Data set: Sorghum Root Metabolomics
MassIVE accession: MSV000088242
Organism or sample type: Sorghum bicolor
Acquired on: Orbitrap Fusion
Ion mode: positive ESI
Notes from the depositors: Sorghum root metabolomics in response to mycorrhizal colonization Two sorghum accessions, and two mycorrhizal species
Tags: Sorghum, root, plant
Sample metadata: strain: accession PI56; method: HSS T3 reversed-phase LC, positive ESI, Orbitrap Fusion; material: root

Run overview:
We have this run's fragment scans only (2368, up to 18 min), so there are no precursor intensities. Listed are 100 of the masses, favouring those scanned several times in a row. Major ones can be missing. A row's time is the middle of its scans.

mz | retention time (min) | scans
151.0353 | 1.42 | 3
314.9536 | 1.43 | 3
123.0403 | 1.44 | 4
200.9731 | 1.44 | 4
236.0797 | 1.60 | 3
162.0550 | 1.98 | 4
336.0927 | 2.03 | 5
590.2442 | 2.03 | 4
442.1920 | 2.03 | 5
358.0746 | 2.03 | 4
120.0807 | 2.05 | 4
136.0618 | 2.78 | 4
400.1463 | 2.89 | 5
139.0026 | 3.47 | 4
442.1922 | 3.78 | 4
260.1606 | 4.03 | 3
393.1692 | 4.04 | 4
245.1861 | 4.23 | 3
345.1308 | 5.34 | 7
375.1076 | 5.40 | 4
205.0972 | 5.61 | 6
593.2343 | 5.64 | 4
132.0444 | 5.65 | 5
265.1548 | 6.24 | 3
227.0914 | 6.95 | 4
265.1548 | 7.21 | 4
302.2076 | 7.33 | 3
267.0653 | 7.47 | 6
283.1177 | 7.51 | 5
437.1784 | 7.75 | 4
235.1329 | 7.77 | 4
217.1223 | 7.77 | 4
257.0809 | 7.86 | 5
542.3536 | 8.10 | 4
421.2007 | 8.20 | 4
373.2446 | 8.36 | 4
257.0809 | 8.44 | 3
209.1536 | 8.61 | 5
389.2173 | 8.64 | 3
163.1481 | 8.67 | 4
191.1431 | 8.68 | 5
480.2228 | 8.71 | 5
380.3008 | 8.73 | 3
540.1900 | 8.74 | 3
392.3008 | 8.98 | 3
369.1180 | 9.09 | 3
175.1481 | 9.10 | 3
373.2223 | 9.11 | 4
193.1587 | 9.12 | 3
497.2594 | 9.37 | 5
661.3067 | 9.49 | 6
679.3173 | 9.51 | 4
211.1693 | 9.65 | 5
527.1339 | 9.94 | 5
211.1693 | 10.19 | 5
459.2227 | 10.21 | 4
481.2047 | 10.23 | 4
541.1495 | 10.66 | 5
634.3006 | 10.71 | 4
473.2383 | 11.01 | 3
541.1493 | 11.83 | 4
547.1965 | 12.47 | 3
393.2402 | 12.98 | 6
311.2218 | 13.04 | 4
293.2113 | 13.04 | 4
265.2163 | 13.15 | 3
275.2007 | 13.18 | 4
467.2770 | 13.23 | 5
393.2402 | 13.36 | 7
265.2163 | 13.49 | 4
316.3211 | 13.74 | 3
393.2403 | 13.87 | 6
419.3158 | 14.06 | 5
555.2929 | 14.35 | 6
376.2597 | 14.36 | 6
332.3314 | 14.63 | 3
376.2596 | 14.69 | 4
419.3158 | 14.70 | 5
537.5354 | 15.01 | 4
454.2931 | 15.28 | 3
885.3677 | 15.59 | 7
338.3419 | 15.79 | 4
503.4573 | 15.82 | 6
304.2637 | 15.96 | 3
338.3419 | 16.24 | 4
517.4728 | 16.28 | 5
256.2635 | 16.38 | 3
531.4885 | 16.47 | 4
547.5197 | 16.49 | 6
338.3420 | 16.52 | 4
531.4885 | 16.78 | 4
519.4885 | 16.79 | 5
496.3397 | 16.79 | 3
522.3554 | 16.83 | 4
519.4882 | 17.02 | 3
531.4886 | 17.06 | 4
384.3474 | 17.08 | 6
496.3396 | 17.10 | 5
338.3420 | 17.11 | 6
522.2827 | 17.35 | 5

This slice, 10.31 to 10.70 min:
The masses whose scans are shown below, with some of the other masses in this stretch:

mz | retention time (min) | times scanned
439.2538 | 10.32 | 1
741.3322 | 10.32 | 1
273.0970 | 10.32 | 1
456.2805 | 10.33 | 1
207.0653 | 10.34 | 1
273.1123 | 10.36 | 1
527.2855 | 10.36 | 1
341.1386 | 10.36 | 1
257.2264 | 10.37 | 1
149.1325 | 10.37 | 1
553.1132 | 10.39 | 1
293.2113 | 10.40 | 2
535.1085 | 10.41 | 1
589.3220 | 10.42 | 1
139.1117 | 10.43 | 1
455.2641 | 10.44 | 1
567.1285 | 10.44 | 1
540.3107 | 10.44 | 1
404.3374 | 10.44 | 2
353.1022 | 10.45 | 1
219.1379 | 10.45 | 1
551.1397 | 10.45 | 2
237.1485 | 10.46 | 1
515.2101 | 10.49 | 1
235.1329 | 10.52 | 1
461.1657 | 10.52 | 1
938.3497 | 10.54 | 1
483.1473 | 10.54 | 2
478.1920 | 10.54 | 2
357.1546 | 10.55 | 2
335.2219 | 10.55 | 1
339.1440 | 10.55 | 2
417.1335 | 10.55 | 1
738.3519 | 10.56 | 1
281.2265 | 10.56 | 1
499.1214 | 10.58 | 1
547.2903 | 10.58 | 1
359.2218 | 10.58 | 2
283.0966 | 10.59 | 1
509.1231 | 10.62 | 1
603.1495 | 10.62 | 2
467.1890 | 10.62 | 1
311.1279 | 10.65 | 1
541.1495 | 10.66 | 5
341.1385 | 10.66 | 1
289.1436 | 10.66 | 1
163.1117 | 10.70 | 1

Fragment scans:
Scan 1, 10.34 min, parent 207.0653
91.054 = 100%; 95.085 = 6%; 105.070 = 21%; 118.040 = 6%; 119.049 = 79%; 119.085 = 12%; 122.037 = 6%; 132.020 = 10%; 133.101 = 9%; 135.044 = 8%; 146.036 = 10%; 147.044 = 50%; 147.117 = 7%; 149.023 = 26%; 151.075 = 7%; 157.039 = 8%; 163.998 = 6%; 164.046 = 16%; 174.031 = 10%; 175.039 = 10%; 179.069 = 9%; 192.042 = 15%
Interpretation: Composition C11H11O4+; not identified further. Estimated probability 1.00. Likely class: Cinnamic acids and derivatives.
Fragment ions: 91.054 C7H7+; 105.070 C8H9+; 119.049 C8H7O+ (loss of C3H4O3); 119.085 C9H11+ (loss of C2O4); 135.044 C8H7O2+ (loss of C3H4O2); 146.036 C9H6O2+•; 147.044 C9H7O2+ (loss of C2H4O2); 149.023 C8H5O3+ (loss of C3H6O); 151.075 C9H11O2+ (loss of C2O2); 164.046 C9H8O3+•; 174.031 C10H6O3+•; 175.039 C10H7O3+ (loss of CH4O); 179.069 C10H11O3+ (loss of CO); 192.042 C10H8O4+•

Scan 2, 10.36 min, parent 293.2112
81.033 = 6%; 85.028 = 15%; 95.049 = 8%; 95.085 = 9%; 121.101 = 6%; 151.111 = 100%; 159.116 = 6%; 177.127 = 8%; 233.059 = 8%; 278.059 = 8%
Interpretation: Composition C18H29O3+; not identified further. Estimated probability 0.98.
Fragment ions: 81.033 C5H5O+; 85.028 C4H5O2+; 95.049 C6H7O+; 95.085 C7H11+; 121.101 C9H13+; 151.111 C10H15O+; 159.116 C12H15+; 177.127 C12H17O+

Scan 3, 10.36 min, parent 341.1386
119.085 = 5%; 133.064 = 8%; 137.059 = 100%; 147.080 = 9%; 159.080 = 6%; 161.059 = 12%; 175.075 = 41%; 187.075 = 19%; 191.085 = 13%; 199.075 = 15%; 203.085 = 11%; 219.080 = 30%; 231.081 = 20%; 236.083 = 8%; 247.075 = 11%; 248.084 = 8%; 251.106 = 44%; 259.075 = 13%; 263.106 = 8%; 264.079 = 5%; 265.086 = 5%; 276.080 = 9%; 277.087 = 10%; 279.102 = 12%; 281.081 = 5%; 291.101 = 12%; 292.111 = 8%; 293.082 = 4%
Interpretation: Composition C20H21O5+; not identified further. Estimated probability 1.00.
Fragment ions: 119.085 C9H11+; 133.064 C9H9O+; 137.059 C8H9O2+; 147.080 C10H11O+; 159.080 C11H11O+; 161.059 C10H9O2+; 175.075 C11H11O2+; 187.075 C12H11O2+; 191.085 C15H11+; 199.075 C13H11O2+; 203.085 C16H11+; 219.080 C16H11O+; 231.081 C17H11O+; 247.075 C17H11O2+; 251.106 C17H15O2+ (loss of C3H6O3); 259.075 C18H11O2+; 263.106 C18H15O2+ (loss of C2H6O3); 265.086 C17H13O3+ (loss of C3H8O2); 279.102 C18H15O3+ (loss of C2H6O2); 281.081 C17H13O4+ (loss of C3H8O); 291.101 C19H15O3+
Structure candidates for C20H22O6 [M+H-H2O]+, most likely first: Dehydrodiconiferyl alcohol, COc1cc(C2Oc3c(OC)cc(C=CCO)cc3C2CO)ccc1O: 0.10; COc1cc(C2Oc3cc(C=CCO)cc(OC)c3C2CO)ccc1O: 0.03; other: 0.87

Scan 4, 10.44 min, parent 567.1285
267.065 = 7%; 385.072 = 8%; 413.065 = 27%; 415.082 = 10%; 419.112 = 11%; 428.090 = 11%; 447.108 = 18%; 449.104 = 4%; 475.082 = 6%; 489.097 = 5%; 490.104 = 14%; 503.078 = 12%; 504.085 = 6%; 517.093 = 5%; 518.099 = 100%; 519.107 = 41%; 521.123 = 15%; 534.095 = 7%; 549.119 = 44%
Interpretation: Ion C32H23O10+, likely [M+H]+ of C32H22O10; structure open. Estimated probability 0.94.
Fragment ions: 267.065 C16H11O4+; 413.065 C24H13O7+; 419.112 C24H19O7+; 489.097 C30H17O7+ (loss of C2H6O3); 490.104 C30H18O7+•; 518.099 C31H18O8+•; 519.107 C31H19O8+ (loss of CH4O2)

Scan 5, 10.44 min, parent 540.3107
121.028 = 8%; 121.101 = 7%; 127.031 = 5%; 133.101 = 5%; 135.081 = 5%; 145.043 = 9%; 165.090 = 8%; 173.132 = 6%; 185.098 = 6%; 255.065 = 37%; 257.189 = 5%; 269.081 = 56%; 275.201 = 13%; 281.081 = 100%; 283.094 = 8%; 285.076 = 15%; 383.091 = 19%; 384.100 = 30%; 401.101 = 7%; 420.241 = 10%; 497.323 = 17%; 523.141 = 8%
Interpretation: By mass alone: 173.132 C13H17+, 121.101 C9H13+.

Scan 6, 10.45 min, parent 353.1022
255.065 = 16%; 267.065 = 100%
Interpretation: Candidate ion formulas, none certain: C20H17O6+ 0.89. The first would be C20H16O6 as [M+H]+. If C20H17O6+: peaks explained: 267.065 C16H11O4+, 255.065 C15H11O4+.

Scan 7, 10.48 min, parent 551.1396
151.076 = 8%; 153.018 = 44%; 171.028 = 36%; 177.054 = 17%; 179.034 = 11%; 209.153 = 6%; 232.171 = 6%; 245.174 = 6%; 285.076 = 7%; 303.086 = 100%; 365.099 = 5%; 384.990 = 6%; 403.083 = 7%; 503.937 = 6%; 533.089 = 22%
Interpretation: Ion C25H27O14+, likely [M+H]+ of C25H26O14; structure open. Estimated probability 0.97.
Fragment ions: 153.018 C7H5O4+; 171.028 C7H7O5+; 177.054 C10H9O3+; 179.034 C9H7O4+; 209.153 C13H21O2+; 303.086 C16H15O6+
Structure candidates for C25H26O14 [M+H]+, most likely first: COc1ccc(C2CC(=O)c3c(O)cc(OC4OC(COC(=O)CC(=O)O)C(O)C(O)C4O)cc3O2)cc1O (in silico): 0.19; other: 0.81

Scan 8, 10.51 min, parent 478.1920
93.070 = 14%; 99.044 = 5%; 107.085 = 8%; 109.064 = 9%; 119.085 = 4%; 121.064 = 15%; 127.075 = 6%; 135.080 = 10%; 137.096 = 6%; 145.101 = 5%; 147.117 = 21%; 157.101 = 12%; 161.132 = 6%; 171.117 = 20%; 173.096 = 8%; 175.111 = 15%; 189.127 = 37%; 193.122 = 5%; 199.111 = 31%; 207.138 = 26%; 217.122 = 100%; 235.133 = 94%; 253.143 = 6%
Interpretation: Ion formula probably C20H32NO12+. Estimated probability 0.73.
Fragment ions: 93.070 C7H9+; 99.044 C5H7O2+; 107.085 C8H11+; 109.064 C7H9O+; 119.085 C9H11+; 121.064 C8H9O+; 127.075 C7H11O2+; 135.080 C9H11O+; 137.096 C9H13O+; 145.101 C11H13+; 147.117 C11H15+; 157.101 C12H13+; 161.132 C12H17+; 171.117 C13H15+; 173.096 C12H13O+; 175.111 C12H15O+; 189.127 C13H17O+; 193.122 C12H17O2+; 199.111 C14H15O+; 207.138 C13H19O2+; 217.122 C14H17O2+; 235.133 C14H19O3+; 253.143 C14H21O4+

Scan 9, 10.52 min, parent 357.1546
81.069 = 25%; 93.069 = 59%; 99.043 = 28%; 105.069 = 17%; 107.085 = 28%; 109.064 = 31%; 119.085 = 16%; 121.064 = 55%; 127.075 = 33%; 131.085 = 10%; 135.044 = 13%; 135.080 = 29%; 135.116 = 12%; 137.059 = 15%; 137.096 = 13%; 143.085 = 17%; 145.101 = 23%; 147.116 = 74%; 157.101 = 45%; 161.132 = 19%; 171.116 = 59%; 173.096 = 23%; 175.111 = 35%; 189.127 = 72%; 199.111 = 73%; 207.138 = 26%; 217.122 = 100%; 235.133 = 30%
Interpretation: Ion C17H25O8+, likely [M+H]+ of C17H24O8; structure open. Estimated probability 0.81.
Fragment ions: 81.069 C6H9+; 93.069 C7H9+; 99.043 C5H7O2+; 105.069 C8H9+; 107.085 C8H11+; 109.064 C7H9O+; 119.085 C9H11+; 121.064 C8H9O+; 127.075 C7H11O2+; 131.085 C10H11+; 135.044 C8H7O2+; 135.080 C9H11O+; 135.116 C10H15+; 137.059 C8H9O2+; 137.096 C9H13O+; 143.085 C11H11+; 145.101 C11H13+; 147.116 C11H15+; 157.101 C12H13+; 161.132 C12H17+; 171.116 C13H15+; 173.096 C12H13O+; 175.111 C12H15O+; 189.127 C13H17O+; 199.111 C14H15O+; 207.138 C13H19O2+; 217.122 C14H17O2+; 235.133 C14H19O3+

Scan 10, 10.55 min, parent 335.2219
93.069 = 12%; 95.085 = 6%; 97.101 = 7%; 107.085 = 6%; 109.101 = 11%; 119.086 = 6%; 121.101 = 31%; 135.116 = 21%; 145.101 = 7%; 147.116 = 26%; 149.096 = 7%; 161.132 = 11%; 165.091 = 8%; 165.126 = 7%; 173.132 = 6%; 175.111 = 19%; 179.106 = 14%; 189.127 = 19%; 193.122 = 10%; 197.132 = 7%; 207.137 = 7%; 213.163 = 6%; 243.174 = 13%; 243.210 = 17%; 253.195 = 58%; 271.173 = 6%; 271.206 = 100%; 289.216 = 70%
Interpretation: Ion C20H31O4+, likely [M+H]+ of C20H30O4; structure open. Estimated probability 0.91.
Fragment ions: 93.069 C7H9+; 95.085 C7H11+; 97.101 C7H13+; 107.085 C8H11+; 109.101 C8H13+; 119.086 C9H11+; 121.101 C9H13+; 135.116 C10H15+; 145.101 C11H13+; 147.116 C11H15+; 149.096 C10H13O+; 161.132 C12H17+; 165.091 C10H13O2+; 165.126 C11H17O+; 173.132 C13H17+; 175.111 C12H15O+; 179.106 C11H15O2+; 189.127 C13H17O+; 193.122 C12H17O2+; 207.137 C13H19O2+; 213.163 C16H21+; 243.174 C17H23O+ (loss of C3H8O3); 243.210 C18H27+ (loss of C2H4O4); 253.195 C19H25+; 271.206 C19H27O+ (loss of CH2O2 + H2O); 289.216 C19H29O2+ (loss of CH2O2)
Structure candidates for C20H30O4 [M+H]+, most likely first: C=CC1(C)CC(O)C2(CCC3C(C)(C(=O)O)CCCC3(C)C2=O)C1: 0.11; 8alpha-8-Hydroxy-12-oxo-13-abieten-18-oic acid, CC(C)C1=CC2(O)CCC3C(C)(C(=O)O)CCCC3(C)C2CC1=O: 0.05; CC1C(=O)C23CCC4C(C)(C(=O)O)CCCC4(C)C2(O)CCC1C3: 0.04; other: 0.80

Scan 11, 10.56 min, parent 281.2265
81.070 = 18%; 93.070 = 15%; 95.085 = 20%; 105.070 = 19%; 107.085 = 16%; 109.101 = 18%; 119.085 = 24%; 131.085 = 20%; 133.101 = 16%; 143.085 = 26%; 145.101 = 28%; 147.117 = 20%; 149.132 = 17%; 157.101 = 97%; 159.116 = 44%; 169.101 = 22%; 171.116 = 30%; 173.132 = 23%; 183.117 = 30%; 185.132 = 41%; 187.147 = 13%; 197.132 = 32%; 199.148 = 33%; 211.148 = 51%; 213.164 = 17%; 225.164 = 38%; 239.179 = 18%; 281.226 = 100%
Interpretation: Composition C21H29+; not identified further. Estimated probability 1.00.
Fragment ions: 81.070 C6H9+; 93.070 C7H9+; 95.085 C7H11+; 105.070 C8H9+; 107.085 C8H11+; 109.101 C8H13+; 119.085 C9H11+; 131.085 C10H11+; 133.101 C10H13+; 143.085 C11H11+; 145.101 C11H13+; 147.117 C11H15+; 149.132 C11H17+; 157.101 C12H13+; 159.116 C12H15+; 169.101 C13H13+; 171.116 C13H15+; 173.132 C13H17+; 183.117 C14H15+ (loss of C7H14); 185.132 C14H17+ (loss of C7H12); 187.147 C14H19+ (loss of C7H10); 197.132 C15H17+ (loss of C6H12); 199.148 C15H19+ (loss of C6H10); 211.148 C16H19+ (loss of C5H10); 213.164 C16H21+ (loss of C5H8); 225.164 C17H21+ (loss of C4H8); 239.179 C18H23+ (loss of C3H6); 281.226 precursor

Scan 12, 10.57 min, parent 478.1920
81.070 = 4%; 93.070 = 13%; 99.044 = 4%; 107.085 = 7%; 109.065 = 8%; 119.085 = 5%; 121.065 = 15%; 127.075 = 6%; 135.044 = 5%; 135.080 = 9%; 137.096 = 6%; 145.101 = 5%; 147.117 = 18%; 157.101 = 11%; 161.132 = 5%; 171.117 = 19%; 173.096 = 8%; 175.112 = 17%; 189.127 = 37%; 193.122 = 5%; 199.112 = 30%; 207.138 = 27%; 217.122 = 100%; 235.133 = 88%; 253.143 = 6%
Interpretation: Ion formula probably C20H32NO12+. Estimated probability 0.73.
Fragment ions: 81.070 C6H9+; 93.070 C7H9+; 99.044 C5H7O2+; 107.085 C8H11+; 109.065 C7H9O+; 119.085 C9H11+; 121.065 C8H9O+; 127.075 C7H11O2+; 135.044 C8H7O2+; 135.080 C9H11O+; 137.096 C9H13O+; 145.101 C11H13+; 147.117 C11H15+; 157.101 C12H13+; 161.132 C12H17+; 171.117 C13H15+; 173.096 C12H13O+; 175.112 C12H15O+; 189.127 C13H17O+; 193.122 C12H17O2+; 199.112 C14H15O+; 207.138 C13H19O2+; 217.122 C14H17O2+; 235.133 C14H19O3+; 253.143 C14H21O4+

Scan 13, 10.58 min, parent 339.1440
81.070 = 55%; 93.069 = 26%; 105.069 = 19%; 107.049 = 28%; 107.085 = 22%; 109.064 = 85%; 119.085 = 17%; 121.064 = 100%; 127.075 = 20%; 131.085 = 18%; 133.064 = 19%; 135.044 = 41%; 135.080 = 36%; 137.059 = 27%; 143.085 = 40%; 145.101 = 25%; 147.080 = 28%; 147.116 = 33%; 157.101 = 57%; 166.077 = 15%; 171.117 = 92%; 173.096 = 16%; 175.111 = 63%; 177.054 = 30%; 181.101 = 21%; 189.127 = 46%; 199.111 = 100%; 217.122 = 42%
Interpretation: Comes out with scan 9, and the two masses fit one molecule, C17H24O8, as [M+H]+ there and [M+H-H2O]+ here. The ion is then C17H23O7+.
Fragment ions: 81.070 C6H9+; 93.069 C7H9+; 105.069 C8H9+; 107.049 C7H7O+; 107.085 C8H11+; 109.064 C7H9O+; 119.085 C9H11+; 121.064 C8H9O+; 127.075 C7H11O2+; 131.085 C10H11+; 133.064 C9H9O+; 135.044 C8H7O2+; 135.080 C9H11O+; 137.059 C8H9O2+; 143.085 C11H11+; 145.101 C11H13+; 147.080 C10H11O+; 147.116 C11H15+; 157.101 C12H13+; 166.077 C13H10+•; 171.117 C13H15+; 173.096 C12H13O+; 175.111 C12H15O+; 177.054 C10H9O3+; 181.101 C14H13+; 189.127 C13H17O+; 199.111 C14H15O+; 217.122 C14H17O2+

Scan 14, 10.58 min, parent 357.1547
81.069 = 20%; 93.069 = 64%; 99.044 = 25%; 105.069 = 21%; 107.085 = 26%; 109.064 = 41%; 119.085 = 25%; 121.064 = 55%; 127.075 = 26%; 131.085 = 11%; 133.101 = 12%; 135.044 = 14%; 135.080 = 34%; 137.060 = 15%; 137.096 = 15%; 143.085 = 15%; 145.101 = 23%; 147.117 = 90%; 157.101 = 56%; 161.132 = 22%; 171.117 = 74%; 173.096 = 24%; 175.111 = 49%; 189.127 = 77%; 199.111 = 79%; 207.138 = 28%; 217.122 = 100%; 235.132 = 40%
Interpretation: Ion C17H25O8+, likely [M+H]+ of C17H24O8; structure open. Estimated probability 0.81.
Fragment ions: 81.069 C6H9+; 93.069 C7H9+; 99.044 C5H7O2+; 105.069 C8H9+; 107.085 C8H11+; 109.064 C7H9O+; 119.085 C9H11+; 121.064 C8H9O+; 127.075 C7H11O2+; 131.085 C10H11+; 133.101 C10H13+; 135.044 C8H7O2+; 135.080 C9H11O+; 137.060 C8H9O2+; 137.096 C9H13O+; 143.085 C11H11+; 145.101 C11H13+; 147.117 C11H15+; 157.101 C12H13+; 161.132 C12H17+; 171.117 C13H15+; 173.096 C12H13O+; 175.111 C12H15O+; 189.127 C13H17O+; 199.111 C14H15O+; 207.138 C13H19O2+; 217.122 C14H17O2+; 235.132 C14H19O3+

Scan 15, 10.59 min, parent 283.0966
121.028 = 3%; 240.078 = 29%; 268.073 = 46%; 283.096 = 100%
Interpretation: Ion C17H15O4+, likely [M+H]+ of C17H14O4; structure open. Estimated probability 0.98.
Fragment ions: 121.028 C7H5O2+; 240.078 C15H12O3+•; 268.073 C16H12O4+•; 283.096 precursor

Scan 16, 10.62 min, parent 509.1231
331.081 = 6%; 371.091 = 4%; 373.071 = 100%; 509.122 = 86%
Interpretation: Candidate ion formulas, none certain: C30H21O8+ 0.82. If C30H21O8+: assigned product ions: 373.071 C22H13O6+, 371.091 C23H15O5+.

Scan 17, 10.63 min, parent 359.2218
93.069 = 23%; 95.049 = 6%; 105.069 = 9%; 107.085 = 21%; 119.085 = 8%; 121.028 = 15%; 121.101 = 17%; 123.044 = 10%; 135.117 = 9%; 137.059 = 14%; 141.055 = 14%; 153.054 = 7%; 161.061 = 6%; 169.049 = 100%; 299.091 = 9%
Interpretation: Composition C22H31O4+; not identified further. Estimated probability 1.00.
Fragment ions: 93.069 C7H9+; 95.049 C6H7O+; 105.069 C8H9+; 107.085 C8H11+; 119.085 C9H11+; 121.028 C7H5O2+; 121.101 C9H13+; 123.044 C7H7O2+; 135.117 C10H15+; 137.059 C8H9O2+; 141.055 C7H9O3+; 153.054 C8H9O3+; 169.049 C8H9O4+

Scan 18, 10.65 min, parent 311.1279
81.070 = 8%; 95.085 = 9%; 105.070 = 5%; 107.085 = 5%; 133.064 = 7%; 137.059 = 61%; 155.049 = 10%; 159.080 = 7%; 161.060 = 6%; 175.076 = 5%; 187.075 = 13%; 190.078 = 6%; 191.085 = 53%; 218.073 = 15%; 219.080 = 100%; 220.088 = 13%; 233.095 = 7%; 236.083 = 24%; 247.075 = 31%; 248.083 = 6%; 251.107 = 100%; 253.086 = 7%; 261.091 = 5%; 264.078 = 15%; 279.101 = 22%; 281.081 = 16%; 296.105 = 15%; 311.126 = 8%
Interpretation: Composition C19H19O4+; not identified further. Estimated probability 1.00.
Fragment ions: 81.070 C6H9+; 95.085 C7H11+; 105.070 C8H9+; 107.085 C8H11+; 133.064 C9H9O+; 137.059 C8H9O2+; 155.049 C11H7O+; 159.080 C11H11O+; 161.060 C10H9O2+; 187.075 C12H11O2+; 191.085 C15H11+; 218.073 C16H10O+•; 219.080 C16H11O+ (loss of C3H8O3); 220.088 C16H12O+•; 233.095 C17H13O+ (loss of C2H6O3); 236.083 C16H12O2+•; 247.075 C17H11O2+; 251.107 C17H15O2+ (loss of C2H4O2); 253.086 C16H13O3+ (loss of C3H6O); 261.091 C18H13O2+; 279.101 C18H15O3+ (loss of CH4O); 311.126 precursor

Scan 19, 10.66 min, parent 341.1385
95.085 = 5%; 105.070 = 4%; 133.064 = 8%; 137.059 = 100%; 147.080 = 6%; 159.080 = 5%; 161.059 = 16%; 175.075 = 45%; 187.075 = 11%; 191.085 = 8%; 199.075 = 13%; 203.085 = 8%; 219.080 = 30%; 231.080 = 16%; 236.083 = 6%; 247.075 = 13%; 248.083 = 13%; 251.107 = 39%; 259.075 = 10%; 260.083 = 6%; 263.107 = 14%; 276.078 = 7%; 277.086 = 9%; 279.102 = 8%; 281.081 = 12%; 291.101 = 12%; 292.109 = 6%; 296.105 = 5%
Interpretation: Composition C20H21O5+; not identified further. Estimated probability 1.00.
Fragment ions: 95.085 C7H11+; 105.070 C8H9+; 133.064 C9H9O+; 137.059 C8H9O2+; 147.080 C10H11O+; 159.080 C11H11O+; 161.059 C10H9O2+; 175.075 C11H11O2+; 187.075 C12H11O2+; 191.085 C15H11+; 199.075 C13H11O2+; 203.085 C16H11+; 219.080 C16H11O+; 231.080 C17H11O+; 247.075 C17H11O2+; 248.083 C17H12O2+•; 251.107 C17H15O2+ (loss of C3H6O3); 259.075 C18H11O2+; 277.086 C18H13O3+; 281.081 C17H13O4+ (loss of C3H8O); 291.101 C19H15O3+

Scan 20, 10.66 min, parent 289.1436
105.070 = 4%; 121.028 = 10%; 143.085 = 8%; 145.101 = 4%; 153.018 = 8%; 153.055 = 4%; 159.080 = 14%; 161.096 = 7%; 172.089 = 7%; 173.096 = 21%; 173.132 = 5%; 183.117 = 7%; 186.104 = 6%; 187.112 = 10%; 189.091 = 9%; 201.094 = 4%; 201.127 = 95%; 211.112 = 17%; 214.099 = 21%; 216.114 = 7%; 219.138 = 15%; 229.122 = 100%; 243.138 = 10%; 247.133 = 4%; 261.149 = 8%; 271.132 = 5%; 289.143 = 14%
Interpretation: Composition C17H21O4+; not identified further. Estimated probability 1.00.
Fragment ions: 105.070 C8H9+; 121.028 C7H5O2+; 143.085 C11H11+; 145.101 C11H13+; 153.018 C7H5O4+; 153.055 C8H9O3+; 159.080 C11H11O+; 161.096 C11H13O+; 173.096 C12H13O+; 173.132 C13H17+; 183.117 C14H15+; 187.112 C13H15O+; 189.091 C12H13O2+; 201.127 C14H17O+ (loss of C3H4O3); 211.112 C15H15O+ (loss of C2H6O3); 214.099 C14H14O2+•; 219.138 C14H19O2+ (loss of C3H2O2); 229.122 C15H17O2+ (loss of C2H4O2); 243.138 C16H19O2+ (loss of CH2O2); 247.133 C15H19O3+ (loss of C2H2O); 271.132 C17H19O3+ (loss of H2O); 289.143 precursor

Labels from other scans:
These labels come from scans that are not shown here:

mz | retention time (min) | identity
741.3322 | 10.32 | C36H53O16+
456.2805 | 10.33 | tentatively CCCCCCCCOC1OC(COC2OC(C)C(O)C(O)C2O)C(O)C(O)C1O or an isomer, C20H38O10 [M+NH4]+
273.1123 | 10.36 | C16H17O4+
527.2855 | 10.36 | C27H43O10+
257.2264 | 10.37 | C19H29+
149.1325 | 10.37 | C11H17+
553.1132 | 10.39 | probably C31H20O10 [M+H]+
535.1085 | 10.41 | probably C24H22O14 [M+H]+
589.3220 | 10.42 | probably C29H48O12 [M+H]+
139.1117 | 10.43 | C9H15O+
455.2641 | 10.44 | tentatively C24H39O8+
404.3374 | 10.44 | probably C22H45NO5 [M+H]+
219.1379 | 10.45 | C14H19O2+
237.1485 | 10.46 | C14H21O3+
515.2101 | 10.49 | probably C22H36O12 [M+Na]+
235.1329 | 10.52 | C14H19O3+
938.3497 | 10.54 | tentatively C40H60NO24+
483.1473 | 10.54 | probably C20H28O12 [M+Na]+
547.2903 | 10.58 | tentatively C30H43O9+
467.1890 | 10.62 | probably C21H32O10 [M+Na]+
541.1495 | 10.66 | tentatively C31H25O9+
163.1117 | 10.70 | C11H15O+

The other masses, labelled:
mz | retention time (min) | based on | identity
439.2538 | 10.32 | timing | probably [M+H]+ of the molecule that gives 456.2805 (C20H38O10)
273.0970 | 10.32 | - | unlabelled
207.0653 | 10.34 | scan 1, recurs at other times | C11H11O4+ (perhaps background, or a peak's tail)
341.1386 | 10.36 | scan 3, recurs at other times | C20H21O5+ (perhaps background, or a peak's tail)
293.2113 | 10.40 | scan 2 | C18H29O3+
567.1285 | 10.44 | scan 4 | probably C32H22O10 [M+H]+
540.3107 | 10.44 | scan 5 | unlabelled
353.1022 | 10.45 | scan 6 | unlabelled
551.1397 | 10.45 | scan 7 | probably C25H26O14 [M+H]+
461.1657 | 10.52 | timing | probably [M+H]+ of the molecule that gives 483.1473 (C20H28O12)
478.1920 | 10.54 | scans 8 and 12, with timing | probably [M+NH4]+ of the molecule that gives 483.1473 (C20H28O12)
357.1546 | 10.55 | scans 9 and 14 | probably C17H24O8 [M+H]+
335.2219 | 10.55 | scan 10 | probably C20H30O4 [M+H]+
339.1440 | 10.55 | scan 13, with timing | probably [M+H-H2O]+ of the molecule that gives 357.1546 (C17H24O8)
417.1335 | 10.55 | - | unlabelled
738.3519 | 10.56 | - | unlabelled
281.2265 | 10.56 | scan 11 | C21H29+
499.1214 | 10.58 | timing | probably [M+K]+ of the molecule that gives 483.1473 (C20H28O12)
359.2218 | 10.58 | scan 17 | C22H31O4+
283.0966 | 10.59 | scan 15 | probably C17H14O4 [M+H]+
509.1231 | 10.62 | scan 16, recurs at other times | unlabelled (perhaps background, or a peak's tail)
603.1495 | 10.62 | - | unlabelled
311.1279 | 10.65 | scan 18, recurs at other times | C19H19O4+ (perhaps background, or a peak's tail)
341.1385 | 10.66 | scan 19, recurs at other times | C20H21O5+ (perhaps background, or a peak's tail)
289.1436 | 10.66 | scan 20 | C17H21O4+

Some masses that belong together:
- At 10.33 min, 2 masses probably come from one molecule, tentatively CCCCCCCCOC1OC(COC2OC(C)C(O)C(O)C2O)C(O)C(O)C1O or an isomer (C20H38O10): 456.2805 [M+NH4]+ and 439.2538 [M+H]+.
- At 10.54 min, 4 masses probably come from one molecule, C20H28O12: 483.1473 [M+Na]+, 461.1657 [M+H]+, 478.1920 [M+NH4]+ and 499.1214 [M+K]+.
- At 10.55 min, 2 masses probably come from one molecule, C17H24O8: 357.1546 [M+H]+ and 339.1440 [M+H-H2O]+.